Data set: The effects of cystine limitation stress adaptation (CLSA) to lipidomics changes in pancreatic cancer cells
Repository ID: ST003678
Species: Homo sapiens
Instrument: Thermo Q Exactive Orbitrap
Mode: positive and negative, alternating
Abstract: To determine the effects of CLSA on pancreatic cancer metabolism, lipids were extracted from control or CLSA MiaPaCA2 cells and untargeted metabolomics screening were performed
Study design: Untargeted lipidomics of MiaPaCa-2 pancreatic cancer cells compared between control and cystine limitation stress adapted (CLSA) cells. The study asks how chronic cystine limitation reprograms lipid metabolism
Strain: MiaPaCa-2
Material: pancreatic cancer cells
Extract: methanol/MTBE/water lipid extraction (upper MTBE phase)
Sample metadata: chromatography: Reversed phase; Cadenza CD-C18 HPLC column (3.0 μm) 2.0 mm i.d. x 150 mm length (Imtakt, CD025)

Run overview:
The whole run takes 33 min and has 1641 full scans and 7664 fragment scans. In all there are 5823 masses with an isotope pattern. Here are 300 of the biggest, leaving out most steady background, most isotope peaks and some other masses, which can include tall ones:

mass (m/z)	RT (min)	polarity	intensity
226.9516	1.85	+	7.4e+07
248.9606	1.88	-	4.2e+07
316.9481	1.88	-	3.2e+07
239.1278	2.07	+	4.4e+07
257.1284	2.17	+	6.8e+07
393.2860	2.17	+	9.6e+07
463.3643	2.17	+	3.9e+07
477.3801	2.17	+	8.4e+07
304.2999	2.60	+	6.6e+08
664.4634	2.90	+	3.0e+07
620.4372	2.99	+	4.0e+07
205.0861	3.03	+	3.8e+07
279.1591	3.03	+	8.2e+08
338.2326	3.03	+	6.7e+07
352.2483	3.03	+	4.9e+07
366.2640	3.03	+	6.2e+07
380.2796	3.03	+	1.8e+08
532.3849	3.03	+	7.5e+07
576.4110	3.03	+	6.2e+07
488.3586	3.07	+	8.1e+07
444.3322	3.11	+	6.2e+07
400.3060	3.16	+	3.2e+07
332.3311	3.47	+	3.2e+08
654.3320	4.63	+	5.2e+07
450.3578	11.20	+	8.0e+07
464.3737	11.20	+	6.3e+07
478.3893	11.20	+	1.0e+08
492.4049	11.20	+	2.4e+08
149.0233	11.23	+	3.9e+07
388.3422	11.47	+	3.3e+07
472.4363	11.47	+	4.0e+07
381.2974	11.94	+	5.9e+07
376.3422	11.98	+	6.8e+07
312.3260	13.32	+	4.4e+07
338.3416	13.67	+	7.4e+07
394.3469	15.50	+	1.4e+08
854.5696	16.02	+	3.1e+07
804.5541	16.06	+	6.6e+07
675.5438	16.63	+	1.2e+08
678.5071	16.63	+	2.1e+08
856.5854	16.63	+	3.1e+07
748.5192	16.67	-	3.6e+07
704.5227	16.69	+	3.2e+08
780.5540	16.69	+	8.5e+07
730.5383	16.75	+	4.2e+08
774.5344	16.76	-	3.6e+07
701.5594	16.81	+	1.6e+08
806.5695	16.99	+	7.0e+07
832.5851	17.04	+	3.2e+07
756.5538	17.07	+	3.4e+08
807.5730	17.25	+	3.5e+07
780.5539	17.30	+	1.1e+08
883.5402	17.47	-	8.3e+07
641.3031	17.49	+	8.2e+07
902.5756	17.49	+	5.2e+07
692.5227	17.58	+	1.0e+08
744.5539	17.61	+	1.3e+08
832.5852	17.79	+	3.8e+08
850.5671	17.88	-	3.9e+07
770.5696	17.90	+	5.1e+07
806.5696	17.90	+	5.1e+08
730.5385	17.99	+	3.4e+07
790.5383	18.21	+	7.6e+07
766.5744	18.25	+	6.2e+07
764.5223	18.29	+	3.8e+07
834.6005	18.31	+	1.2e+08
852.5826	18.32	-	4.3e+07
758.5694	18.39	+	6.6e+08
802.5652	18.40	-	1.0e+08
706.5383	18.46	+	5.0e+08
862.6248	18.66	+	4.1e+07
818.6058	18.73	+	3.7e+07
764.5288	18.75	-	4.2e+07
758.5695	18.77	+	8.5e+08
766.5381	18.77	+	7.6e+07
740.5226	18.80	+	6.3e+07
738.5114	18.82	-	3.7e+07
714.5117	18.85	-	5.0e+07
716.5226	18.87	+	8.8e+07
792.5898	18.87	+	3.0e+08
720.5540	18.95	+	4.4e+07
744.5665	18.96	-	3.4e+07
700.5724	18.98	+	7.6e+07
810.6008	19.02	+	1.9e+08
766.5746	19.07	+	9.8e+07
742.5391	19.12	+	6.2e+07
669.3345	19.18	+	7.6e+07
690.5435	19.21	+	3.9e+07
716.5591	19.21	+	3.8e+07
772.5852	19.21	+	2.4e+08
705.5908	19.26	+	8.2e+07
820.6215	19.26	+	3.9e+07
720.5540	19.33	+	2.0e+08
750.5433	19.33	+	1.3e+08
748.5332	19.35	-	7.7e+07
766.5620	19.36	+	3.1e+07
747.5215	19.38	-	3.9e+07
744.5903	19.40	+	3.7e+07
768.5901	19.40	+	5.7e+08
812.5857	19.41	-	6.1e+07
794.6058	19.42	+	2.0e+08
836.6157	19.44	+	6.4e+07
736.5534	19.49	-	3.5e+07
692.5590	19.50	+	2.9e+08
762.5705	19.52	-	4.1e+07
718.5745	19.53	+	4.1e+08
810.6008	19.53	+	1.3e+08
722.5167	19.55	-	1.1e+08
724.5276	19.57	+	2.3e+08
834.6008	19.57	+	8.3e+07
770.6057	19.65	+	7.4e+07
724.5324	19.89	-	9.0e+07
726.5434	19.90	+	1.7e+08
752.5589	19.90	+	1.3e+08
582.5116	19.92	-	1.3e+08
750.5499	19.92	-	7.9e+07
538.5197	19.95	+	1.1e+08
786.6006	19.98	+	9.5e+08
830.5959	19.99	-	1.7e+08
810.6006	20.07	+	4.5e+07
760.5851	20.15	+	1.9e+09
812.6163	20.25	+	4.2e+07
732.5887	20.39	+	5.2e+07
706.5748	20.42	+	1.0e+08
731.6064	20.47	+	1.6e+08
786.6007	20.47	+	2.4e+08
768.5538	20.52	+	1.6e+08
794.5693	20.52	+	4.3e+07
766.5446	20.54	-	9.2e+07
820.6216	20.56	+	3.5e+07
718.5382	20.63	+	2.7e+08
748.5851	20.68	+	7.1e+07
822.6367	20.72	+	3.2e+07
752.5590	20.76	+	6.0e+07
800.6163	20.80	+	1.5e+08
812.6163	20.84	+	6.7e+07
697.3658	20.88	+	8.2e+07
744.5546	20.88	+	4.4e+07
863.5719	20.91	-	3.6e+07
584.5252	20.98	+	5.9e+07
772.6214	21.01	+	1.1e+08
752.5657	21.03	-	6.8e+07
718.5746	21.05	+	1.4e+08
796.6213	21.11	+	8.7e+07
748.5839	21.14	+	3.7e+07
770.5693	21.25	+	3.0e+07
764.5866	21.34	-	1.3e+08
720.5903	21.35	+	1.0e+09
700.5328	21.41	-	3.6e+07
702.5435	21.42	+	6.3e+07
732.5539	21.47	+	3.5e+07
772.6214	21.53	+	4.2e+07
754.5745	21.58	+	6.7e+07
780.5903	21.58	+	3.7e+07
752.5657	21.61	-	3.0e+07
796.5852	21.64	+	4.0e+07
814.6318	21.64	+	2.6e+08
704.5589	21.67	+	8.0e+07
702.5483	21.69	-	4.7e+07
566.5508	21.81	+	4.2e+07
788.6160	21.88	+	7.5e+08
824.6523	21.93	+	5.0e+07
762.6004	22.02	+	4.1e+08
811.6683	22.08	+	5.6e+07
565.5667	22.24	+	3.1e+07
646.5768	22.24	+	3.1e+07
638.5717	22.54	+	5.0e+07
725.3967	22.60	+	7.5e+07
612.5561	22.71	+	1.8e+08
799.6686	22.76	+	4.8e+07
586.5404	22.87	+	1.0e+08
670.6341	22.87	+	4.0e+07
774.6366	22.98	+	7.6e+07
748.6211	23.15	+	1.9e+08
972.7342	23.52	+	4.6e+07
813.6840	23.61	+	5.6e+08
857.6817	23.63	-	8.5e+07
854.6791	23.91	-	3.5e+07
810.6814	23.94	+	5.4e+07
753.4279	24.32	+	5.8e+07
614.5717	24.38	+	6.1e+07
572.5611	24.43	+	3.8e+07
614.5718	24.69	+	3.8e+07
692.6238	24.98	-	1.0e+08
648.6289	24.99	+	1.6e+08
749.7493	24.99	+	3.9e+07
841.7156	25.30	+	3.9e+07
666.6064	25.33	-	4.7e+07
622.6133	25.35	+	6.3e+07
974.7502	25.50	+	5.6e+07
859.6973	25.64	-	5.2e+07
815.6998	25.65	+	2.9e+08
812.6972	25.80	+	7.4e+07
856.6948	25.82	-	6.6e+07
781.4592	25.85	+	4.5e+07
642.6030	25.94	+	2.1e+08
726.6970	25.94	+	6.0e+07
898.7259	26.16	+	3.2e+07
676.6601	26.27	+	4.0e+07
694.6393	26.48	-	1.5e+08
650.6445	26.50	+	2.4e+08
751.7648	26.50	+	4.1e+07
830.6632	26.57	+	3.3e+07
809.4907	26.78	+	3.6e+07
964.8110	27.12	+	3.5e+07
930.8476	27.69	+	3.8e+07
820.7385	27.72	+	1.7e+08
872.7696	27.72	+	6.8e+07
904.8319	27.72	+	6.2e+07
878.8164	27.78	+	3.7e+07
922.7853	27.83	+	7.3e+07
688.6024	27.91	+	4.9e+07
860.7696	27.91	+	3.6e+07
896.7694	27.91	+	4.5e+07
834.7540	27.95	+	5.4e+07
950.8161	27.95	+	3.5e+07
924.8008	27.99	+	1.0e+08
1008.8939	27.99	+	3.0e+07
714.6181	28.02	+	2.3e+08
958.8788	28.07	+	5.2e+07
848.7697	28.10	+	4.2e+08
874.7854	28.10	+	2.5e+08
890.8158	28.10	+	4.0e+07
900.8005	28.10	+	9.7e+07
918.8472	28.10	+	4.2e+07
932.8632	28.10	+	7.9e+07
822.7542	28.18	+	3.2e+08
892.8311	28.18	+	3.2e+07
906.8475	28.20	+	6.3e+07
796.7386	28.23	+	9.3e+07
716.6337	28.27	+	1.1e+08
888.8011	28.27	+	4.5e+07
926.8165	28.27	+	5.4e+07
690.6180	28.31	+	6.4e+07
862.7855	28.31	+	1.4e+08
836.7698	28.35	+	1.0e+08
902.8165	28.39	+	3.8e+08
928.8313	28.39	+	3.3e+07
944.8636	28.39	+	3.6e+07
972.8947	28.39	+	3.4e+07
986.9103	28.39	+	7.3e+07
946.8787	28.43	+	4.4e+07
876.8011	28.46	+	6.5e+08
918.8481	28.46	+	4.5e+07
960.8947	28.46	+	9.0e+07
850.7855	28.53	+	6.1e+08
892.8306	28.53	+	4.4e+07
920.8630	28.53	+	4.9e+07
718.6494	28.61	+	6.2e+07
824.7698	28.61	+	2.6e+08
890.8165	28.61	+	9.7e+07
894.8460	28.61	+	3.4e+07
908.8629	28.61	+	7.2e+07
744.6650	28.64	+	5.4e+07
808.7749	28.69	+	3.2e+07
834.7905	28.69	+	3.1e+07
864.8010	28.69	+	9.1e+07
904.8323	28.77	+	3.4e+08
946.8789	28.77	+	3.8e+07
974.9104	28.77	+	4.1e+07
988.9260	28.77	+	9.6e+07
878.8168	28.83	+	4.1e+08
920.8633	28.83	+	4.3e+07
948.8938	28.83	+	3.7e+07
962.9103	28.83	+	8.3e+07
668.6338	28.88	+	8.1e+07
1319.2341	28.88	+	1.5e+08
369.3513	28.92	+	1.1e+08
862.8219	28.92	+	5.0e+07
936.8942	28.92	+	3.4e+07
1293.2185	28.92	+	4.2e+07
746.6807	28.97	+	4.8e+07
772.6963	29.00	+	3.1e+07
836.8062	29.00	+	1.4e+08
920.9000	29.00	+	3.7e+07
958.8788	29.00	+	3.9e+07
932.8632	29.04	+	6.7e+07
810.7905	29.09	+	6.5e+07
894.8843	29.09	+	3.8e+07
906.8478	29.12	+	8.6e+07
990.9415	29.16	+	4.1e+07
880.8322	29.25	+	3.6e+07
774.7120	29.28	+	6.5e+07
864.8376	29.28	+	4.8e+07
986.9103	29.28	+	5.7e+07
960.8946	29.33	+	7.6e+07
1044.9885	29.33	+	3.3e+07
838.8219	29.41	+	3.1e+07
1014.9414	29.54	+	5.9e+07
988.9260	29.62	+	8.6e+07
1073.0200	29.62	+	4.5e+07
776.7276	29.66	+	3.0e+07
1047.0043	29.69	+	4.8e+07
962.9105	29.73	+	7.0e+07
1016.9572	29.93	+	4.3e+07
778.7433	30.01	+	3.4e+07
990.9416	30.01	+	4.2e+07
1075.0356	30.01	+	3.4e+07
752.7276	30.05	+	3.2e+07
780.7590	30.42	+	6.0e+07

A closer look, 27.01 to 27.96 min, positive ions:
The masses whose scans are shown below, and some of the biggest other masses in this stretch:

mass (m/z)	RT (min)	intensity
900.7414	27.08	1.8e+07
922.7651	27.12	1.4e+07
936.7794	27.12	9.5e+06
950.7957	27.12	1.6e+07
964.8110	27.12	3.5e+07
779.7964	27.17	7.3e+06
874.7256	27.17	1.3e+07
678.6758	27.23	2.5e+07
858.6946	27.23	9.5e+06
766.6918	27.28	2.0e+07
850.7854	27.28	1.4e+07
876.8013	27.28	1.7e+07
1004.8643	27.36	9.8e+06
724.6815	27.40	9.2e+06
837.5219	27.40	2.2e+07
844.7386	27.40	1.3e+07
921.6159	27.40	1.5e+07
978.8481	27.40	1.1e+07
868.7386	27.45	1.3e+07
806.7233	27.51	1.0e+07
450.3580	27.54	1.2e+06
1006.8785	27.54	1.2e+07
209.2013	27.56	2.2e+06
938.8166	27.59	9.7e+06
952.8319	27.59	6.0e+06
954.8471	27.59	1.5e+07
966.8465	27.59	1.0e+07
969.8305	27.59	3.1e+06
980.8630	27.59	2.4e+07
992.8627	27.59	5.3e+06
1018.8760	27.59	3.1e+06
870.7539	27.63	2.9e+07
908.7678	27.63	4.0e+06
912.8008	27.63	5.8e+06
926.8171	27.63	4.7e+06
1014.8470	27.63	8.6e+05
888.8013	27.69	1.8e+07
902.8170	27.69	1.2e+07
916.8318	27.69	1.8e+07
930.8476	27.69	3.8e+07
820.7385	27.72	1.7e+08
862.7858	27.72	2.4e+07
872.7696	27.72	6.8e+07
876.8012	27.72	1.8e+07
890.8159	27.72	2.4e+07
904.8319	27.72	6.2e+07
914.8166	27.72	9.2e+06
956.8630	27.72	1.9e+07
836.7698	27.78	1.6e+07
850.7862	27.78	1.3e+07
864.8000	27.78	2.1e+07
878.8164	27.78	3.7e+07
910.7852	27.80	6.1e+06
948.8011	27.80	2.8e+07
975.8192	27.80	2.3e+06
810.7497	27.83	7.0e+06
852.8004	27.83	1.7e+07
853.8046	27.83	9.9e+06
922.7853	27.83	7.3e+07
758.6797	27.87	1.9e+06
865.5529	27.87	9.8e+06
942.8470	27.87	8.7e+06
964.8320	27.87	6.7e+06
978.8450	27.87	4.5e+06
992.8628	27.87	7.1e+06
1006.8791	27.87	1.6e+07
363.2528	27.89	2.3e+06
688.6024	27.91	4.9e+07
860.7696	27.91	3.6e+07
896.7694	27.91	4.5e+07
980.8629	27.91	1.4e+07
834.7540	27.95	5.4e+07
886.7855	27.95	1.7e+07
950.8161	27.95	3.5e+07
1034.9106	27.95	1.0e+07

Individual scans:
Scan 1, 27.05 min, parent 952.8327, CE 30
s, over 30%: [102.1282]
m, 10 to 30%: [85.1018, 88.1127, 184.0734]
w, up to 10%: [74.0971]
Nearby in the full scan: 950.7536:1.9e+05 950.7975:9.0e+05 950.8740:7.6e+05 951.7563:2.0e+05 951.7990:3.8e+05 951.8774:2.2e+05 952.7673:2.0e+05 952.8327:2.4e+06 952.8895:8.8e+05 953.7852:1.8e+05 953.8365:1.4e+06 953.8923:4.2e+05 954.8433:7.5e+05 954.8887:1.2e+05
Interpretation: Best ion formula, uncertain: C61H110NO6+. Confidence 0.69.
Fragment ions: 85.1018 = C6H13+

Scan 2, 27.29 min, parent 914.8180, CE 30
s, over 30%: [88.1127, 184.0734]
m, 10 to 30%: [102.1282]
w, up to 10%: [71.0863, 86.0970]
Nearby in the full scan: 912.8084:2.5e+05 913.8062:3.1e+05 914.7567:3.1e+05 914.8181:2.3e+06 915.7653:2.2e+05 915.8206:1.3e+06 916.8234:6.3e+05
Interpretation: Small ions: 102.1282 C6H16N+, 88.1127 C5H14N+, 71.0863 C5H11+. No formula scored well. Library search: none.

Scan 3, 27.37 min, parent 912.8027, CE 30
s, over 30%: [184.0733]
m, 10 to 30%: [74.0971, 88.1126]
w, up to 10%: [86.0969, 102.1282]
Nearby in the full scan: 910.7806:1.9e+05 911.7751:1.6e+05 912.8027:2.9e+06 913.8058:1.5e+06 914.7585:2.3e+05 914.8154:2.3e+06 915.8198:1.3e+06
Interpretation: Small ions: 102.1282 C6H16N+, 88.1126 C5H14N+, 86.0969 C5H12N+, 74.0971 C4H12N+. No formula scored well. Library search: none.

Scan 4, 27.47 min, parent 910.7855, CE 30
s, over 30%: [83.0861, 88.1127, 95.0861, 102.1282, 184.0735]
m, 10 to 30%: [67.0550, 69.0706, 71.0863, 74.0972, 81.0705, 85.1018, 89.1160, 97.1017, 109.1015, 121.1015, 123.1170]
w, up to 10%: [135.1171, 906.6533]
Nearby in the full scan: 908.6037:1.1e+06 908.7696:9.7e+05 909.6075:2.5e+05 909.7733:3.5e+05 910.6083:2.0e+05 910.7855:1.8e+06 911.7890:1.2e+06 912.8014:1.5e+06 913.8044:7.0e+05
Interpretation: Small ions: 135.1171 C10H15+, 123.1170 C9H15+, 121.1015 C9H13+, 109.1015 C8H13+, 102.1282 C6H16N+, 97.1017 C7H13+, 95.0861 C7H11+, 88.1127 C5H14N+, 85.1018 C6H13+, 83.0861 C6H11+, 81.0705 C6H9+, 74.0972 C4H12N+, 71.0863 C5H11+, 69.0706 C5H9+, 67.0550 C5H7+. No formula scored well. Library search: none.

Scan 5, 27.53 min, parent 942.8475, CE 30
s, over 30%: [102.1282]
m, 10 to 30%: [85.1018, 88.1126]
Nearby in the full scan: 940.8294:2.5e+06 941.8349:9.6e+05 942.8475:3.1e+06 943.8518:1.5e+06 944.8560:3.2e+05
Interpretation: Small ions: 102.1282 C6H16N+, 88.1126 C5H14N+, 85.1018 C6H13+. No formula scored well. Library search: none.

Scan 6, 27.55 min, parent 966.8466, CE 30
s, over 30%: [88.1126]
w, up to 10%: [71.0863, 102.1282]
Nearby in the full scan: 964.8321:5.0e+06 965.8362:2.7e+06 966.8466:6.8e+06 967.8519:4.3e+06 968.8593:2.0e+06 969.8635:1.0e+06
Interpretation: Best ion formula, uncertain: C62H112NO6+. Confidence 0.83.
Fragment ions: 71.0863 = C5H11+

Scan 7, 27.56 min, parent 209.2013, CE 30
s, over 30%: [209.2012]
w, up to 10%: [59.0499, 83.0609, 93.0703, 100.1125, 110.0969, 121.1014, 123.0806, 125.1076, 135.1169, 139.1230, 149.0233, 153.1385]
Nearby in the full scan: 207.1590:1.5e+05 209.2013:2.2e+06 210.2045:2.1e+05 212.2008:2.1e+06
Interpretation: Best ion formula, uncertain: C13H25N2+. Confidence 0.87.
Fragment ions: 83.0609 = C4H7N2+; 93.0703 = C7H9+; 100.1125 = C6H14N+; 110.0969 = C7H12N+ (loss of C6H13N); 121.1014 = C9H13+ (loss of C4H12N2); 125.1076 = C7H13N2+ (loss of C6H12); 135.1169 = C10H15+ (loss of C3H10N2); 139.1230 = C8H15N2+ (loss of C5H10); 153.1385 = C9H17N2+ (loss of C4H8); 209.2012 = C13H25N2+ precursor

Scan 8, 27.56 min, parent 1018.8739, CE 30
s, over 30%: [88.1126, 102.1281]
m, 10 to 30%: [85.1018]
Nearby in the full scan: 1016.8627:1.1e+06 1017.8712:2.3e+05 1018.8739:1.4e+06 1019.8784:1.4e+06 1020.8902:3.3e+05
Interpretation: Small ions: 102.1281 C6H16N+, 88.1126 C5H14N+, 85.1018 C6H13+. No formula scored well. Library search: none.

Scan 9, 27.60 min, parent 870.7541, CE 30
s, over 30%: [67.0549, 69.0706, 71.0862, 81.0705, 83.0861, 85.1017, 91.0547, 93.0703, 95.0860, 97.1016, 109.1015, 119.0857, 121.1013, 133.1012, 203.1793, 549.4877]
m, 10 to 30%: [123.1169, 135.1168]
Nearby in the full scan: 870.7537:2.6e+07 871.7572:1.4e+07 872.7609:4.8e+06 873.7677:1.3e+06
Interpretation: Best ion formula, uncertain: C55H100NO6+.
Fragment ions: 67.0549 = C5H7+; 69.0706 = C5H9+; 71.0862 = C5H11+; 81.0705 = C6H9+; 83.0861 = C6H11+; 85.1017 = C6H13+; 91.0547 = C7H7+; 93.0703 = C7H9+; 95.0860 = C7H11+; 97.1016 = C7H13+; 109.1015 = C8H13+; 119.0857 = C9H11+; 121.1013 = C9H13+; 123.1169 = C9H15+; 133.1012 = C10H13+; 135.1168 = C10H15+; 203.1793 = C15H23+; 549.4877 = C35H65O4+

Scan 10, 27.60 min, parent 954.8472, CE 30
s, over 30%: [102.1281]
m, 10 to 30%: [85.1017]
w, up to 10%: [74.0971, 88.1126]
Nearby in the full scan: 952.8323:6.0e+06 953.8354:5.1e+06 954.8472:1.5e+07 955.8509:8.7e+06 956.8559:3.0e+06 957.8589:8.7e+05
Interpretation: Best ion formula, uncertain: C61H112NO6+. Confidence 0.77.
Fragment ions: 85.1017 = C6H13+

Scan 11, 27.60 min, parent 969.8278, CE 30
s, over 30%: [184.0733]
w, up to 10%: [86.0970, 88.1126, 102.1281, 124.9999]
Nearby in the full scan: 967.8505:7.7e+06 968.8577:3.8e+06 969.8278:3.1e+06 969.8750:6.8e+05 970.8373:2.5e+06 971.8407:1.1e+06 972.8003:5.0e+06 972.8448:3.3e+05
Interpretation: Small ions: 102.1281 C6H16N+, 86.0970 C5H12N+. No formula scored well. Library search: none.

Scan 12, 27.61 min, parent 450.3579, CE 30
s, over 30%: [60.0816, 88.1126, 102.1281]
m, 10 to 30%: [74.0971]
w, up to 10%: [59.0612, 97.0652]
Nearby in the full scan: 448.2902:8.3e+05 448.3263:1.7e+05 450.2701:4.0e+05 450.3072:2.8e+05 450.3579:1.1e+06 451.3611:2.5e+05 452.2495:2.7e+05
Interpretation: Best ion formula, uncertain: C27H48NO4+. The call may need more than this one scan. Confidence 0.53.
Fragment ions: 97.0652 = C6H9O+

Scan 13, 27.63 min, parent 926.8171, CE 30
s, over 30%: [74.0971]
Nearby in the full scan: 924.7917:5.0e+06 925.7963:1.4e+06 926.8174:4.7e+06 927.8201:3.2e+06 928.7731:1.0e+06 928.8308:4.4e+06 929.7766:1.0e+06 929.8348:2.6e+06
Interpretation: Best ion formula, uncertain: C57H109NNaO6+. This ion alone may not settle the call. Confidence 0.83.
Fragment ions: 74.0971 = C4H12N+

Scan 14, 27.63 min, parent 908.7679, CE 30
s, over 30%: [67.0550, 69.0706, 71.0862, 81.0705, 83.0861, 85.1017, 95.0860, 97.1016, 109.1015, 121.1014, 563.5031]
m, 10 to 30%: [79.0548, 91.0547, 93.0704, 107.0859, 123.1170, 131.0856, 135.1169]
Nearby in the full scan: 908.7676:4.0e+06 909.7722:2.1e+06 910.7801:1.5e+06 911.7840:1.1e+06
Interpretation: Composition C58H102NO6+; not identified further. Confidence 1.00. Class: Glycerolipids.
Fragment ions: 67.0550 = C5H7+; 69.0706 = C5H9+; 71.0862 = C5H11+; 79.0548 = C6H7+; 81.0705 = C6H9+; 83.0861 = C6H11+; 85.1017 = C6H13+; 91.0547 = C7H7+; 93.0704 = C7H9+; 95.0860 = C7H11+; 97.1016 = C7H13+; 107.0859 = C8H11+; 109.1015 = C8H13+; 121.1014 = C9H13+; 123.1170 = C9H15+; 131.0856 = C10H11+; 135.1169 = C10H15+; 563.5031 = C36H67O4+

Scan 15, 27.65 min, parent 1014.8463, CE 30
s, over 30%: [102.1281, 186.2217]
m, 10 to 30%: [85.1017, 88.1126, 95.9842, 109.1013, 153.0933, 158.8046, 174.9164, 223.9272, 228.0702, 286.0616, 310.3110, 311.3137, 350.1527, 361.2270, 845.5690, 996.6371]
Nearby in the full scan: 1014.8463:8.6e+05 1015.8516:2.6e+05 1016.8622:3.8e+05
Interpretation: Small ions: 109.1013 C8H13+, 102.1281 C6H16N+, 88.1126 C5H14N+, 85.1017 C6H13+. No formula scored well. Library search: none.

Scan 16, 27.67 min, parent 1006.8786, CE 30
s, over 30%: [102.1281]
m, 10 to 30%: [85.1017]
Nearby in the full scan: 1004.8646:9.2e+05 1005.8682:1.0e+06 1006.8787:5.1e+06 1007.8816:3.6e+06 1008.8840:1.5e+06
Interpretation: Best ion formula, uncertain: C65H116NO6+. Confidence 0.79.
Fragment ions: 85.1017 = C6H13+

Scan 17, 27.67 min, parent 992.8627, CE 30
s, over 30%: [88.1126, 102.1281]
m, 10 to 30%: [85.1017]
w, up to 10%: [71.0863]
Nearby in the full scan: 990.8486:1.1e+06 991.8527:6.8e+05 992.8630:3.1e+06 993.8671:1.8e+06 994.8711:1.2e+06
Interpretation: Small ions: 102.1281 C6H16N+, 88.1126 C5H14N+, 85.1017 C6H13+. No formula scored well. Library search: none.

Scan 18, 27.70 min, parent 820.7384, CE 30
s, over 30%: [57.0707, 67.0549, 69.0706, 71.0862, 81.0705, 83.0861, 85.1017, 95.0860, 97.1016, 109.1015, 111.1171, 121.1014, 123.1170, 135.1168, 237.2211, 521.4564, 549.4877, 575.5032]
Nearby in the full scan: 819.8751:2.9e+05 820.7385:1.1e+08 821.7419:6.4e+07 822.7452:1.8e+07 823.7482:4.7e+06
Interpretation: Lipid: TG 48:2 (C51H94O6, [M+NH4]+).
Fragment ions: 57.0707 = C4H9+; 67.0549 = C5H7+; 69.0706 = C5H9+; 71.0862 = C5H11+; 81.0705 = C6H9+; 83.0861 = C6H11+; 85.1017 = C6H13+; 95.0860 = C7H11+; 97.1016 = C7H13+; 109.1015 = C8H13+; 111.1171 = C8H15+; 121.1014 = C9H13+; 123.1170 = C9H15+; 135.1168 = C10H15+; 237.2211 = C16H29O+; 521.4564 = C33H61O4+; 549.4877 = C35H65O4+; 575.5032 = C37H67O4+

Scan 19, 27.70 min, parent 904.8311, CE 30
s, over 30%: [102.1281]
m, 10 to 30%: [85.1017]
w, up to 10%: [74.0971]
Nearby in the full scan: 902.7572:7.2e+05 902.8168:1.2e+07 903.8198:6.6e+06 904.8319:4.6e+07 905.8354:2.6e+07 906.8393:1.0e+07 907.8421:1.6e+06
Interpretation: Best ion formula, uncertain: C57H110NO6+. Confidence 0.86.
Fragment ions: 85.1017 = C6H13+

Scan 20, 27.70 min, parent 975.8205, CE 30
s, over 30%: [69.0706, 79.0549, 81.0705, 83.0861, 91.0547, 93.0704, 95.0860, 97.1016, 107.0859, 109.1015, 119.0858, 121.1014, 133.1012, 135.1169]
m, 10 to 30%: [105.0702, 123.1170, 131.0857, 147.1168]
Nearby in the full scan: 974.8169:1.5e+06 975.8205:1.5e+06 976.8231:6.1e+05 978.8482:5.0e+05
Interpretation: Best ion formula, uncertain: C63H108NO6+.

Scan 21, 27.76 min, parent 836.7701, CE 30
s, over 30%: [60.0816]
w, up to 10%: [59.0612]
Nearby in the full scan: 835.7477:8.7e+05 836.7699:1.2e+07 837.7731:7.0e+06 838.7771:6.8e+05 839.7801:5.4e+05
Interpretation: Best ion formula, uncertain: C52H102NO6+. Confidence 0.80.
Fragment ions: 60.0816 = C3H10N+

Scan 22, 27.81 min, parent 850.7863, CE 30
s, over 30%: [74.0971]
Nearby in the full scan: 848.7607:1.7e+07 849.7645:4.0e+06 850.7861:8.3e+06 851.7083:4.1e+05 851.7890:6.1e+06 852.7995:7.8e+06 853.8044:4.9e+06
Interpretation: Composition C53H104NO6+; not identified further. Confidence 0.91.
Fragment ions: 74.0971 = C4H12N+

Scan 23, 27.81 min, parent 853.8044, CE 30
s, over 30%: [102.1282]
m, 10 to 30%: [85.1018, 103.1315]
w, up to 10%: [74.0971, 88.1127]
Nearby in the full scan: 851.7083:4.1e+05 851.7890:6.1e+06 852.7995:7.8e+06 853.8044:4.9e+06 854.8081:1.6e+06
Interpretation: Composition C53H106NO6+; not identified further. What was isolated is the M+1 isotope of that ion. Confidence 0.90.

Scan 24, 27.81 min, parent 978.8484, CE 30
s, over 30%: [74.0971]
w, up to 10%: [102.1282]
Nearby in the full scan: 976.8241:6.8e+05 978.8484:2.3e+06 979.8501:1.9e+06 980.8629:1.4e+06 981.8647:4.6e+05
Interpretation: Composition C63H112NO6+; not identified further. Confidence 0.97.
Fragment ions: 74.0971 = C4H12N+; 102.1282 = C6H16N+

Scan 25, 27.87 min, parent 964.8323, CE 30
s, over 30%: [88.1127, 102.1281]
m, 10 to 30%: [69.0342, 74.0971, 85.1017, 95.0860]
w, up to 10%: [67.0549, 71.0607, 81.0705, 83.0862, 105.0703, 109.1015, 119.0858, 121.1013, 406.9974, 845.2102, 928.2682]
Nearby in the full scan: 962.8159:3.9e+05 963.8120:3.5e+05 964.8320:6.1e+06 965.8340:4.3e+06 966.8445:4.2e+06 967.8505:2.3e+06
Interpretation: Composition C62H110NO6+; not identified further. Confidence 0.93.
Fragment ions: 67.0549 = C5H7+; 69.0342 = C4H5O+; 81.0705 = C6H9+; 85.1017 = C6H13+; 95.0860 = C7H11+; 105.0703 = C8H9+; 109.1015 = C8H13+

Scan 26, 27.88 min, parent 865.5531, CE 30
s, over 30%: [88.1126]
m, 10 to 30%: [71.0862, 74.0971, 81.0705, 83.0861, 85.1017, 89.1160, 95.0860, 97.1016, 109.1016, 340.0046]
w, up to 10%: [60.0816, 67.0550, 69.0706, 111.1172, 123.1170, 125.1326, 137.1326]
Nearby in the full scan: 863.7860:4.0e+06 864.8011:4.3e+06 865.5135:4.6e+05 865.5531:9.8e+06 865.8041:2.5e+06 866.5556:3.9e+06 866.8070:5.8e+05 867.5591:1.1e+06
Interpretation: Small ions: 123.1170 C9H15+, 111.1172 C8H15+, 109.1016 C8H13+, 97.1016 C7H13+, 95.0860 C7H11+, 88.1126 C5H14N+, 85.1017 C6H13+, 83.0861 C6H11+, 81.0705 C6H9+, 74.0971 C4H12N+, 71.0862 C5H11+, 69.0706 C5H9+, 67.0550 C5H7+, 60.0816 C3H10N+. No formula scored well. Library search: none.

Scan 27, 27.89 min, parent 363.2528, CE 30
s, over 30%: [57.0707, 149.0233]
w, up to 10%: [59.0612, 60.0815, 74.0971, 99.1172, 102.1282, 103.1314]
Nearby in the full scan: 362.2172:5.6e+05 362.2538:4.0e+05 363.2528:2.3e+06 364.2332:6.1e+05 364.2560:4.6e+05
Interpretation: [M+H]+ of C22H34O4; a weak lead is Diheptyl phthalate, CCCCCCCOC(=O)c1ccccc1C(=O)OCCCCCCC or something close to it. Confidence 0.64. Class: Benzene and substituted derivatives.
Fragment ions: 57.0707 = C4H9+; 149.0233 = C8H5O3+

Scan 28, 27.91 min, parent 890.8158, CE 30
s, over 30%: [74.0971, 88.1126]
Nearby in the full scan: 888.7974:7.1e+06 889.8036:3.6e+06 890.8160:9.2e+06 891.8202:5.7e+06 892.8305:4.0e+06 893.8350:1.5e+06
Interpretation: Best ion formula, uncertain: C56H108NO6+. Confidence 0.83.

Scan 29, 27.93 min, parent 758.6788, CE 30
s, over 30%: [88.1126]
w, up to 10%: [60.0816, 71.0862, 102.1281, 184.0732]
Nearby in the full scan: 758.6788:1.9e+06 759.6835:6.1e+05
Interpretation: Small ions: 88.1126 C5H14N+, 71.0862 C5H11+. Tentative formulas, best first: C45H93NO5P+, score 0.37. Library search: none.

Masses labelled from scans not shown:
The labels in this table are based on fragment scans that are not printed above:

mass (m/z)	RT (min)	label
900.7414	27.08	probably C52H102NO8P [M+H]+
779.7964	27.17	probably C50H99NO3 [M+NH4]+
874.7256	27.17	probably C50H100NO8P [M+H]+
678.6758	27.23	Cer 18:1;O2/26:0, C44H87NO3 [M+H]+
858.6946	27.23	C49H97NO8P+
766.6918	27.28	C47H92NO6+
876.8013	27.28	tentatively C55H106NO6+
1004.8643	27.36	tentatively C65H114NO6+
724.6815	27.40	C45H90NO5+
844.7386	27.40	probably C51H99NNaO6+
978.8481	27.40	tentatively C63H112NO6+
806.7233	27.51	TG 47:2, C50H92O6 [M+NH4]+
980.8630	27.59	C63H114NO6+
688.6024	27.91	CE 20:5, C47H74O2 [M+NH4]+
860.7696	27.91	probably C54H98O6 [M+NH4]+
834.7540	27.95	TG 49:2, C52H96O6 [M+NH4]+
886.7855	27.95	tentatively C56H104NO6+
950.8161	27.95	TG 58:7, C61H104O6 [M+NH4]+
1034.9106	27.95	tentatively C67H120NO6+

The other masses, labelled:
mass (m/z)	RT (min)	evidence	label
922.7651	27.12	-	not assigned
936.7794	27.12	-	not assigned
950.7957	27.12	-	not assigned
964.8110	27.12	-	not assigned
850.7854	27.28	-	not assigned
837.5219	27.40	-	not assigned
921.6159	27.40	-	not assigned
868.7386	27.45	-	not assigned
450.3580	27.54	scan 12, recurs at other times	tentatively C27H48NO4+ (perhaps background, or a peak's tail)
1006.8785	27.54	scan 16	tentatively C65H116NO6+
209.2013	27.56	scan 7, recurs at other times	tentatively C13H25N2+ (perhaps background, or a peak's tail)
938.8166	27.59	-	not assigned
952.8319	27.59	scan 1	tentatively C61H110NO6+
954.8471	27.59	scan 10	tentatively C61H112NO6+
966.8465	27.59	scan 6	tentatively C62H112NO6+
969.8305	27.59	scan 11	not assigned
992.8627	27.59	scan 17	not assigned
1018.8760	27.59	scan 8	not assigned
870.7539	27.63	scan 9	tentatively C55H100NO6+
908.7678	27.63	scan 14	C58H102NO6+
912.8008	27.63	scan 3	not assigned
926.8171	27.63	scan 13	tentatively C57H109NNaO6+
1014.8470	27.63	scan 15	not assigned
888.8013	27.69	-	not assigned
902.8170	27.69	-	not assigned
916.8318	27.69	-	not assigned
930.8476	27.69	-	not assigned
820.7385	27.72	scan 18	TG 48:2, C51H94O6 [M+NH4]+
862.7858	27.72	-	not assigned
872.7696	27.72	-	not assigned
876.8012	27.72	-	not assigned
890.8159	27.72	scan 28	tentatively C56H108NO6+
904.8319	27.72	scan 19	tentatively C57H110NO6+
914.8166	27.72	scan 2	not assigned
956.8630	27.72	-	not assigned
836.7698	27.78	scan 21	tentatively C52H102NO6+
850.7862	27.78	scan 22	C53H104NO6+
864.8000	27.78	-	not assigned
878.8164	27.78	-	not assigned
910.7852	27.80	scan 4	not assigned
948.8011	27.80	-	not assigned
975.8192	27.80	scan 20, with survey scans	probably an isotope peak of 974.8154
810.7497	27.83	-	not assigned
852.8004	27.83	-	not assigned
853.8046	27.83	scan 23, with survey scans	probably an isotope peak of 852.8004
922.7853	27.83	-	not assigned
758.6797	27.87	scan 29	not assigned
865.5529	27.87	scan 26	not assigned
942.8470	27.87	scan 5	not assigned
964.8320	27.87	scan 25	C62H110NO6+
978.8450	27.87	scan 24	C63H112NO6+
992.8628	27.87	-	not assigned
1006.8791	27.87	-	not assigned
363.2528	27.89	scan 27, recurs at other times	tentatively Diheptyl phthalate or an isomer, C22H34O4 [M+H]+, usually a lab contaminant (perhaps background, or a peak's tail)
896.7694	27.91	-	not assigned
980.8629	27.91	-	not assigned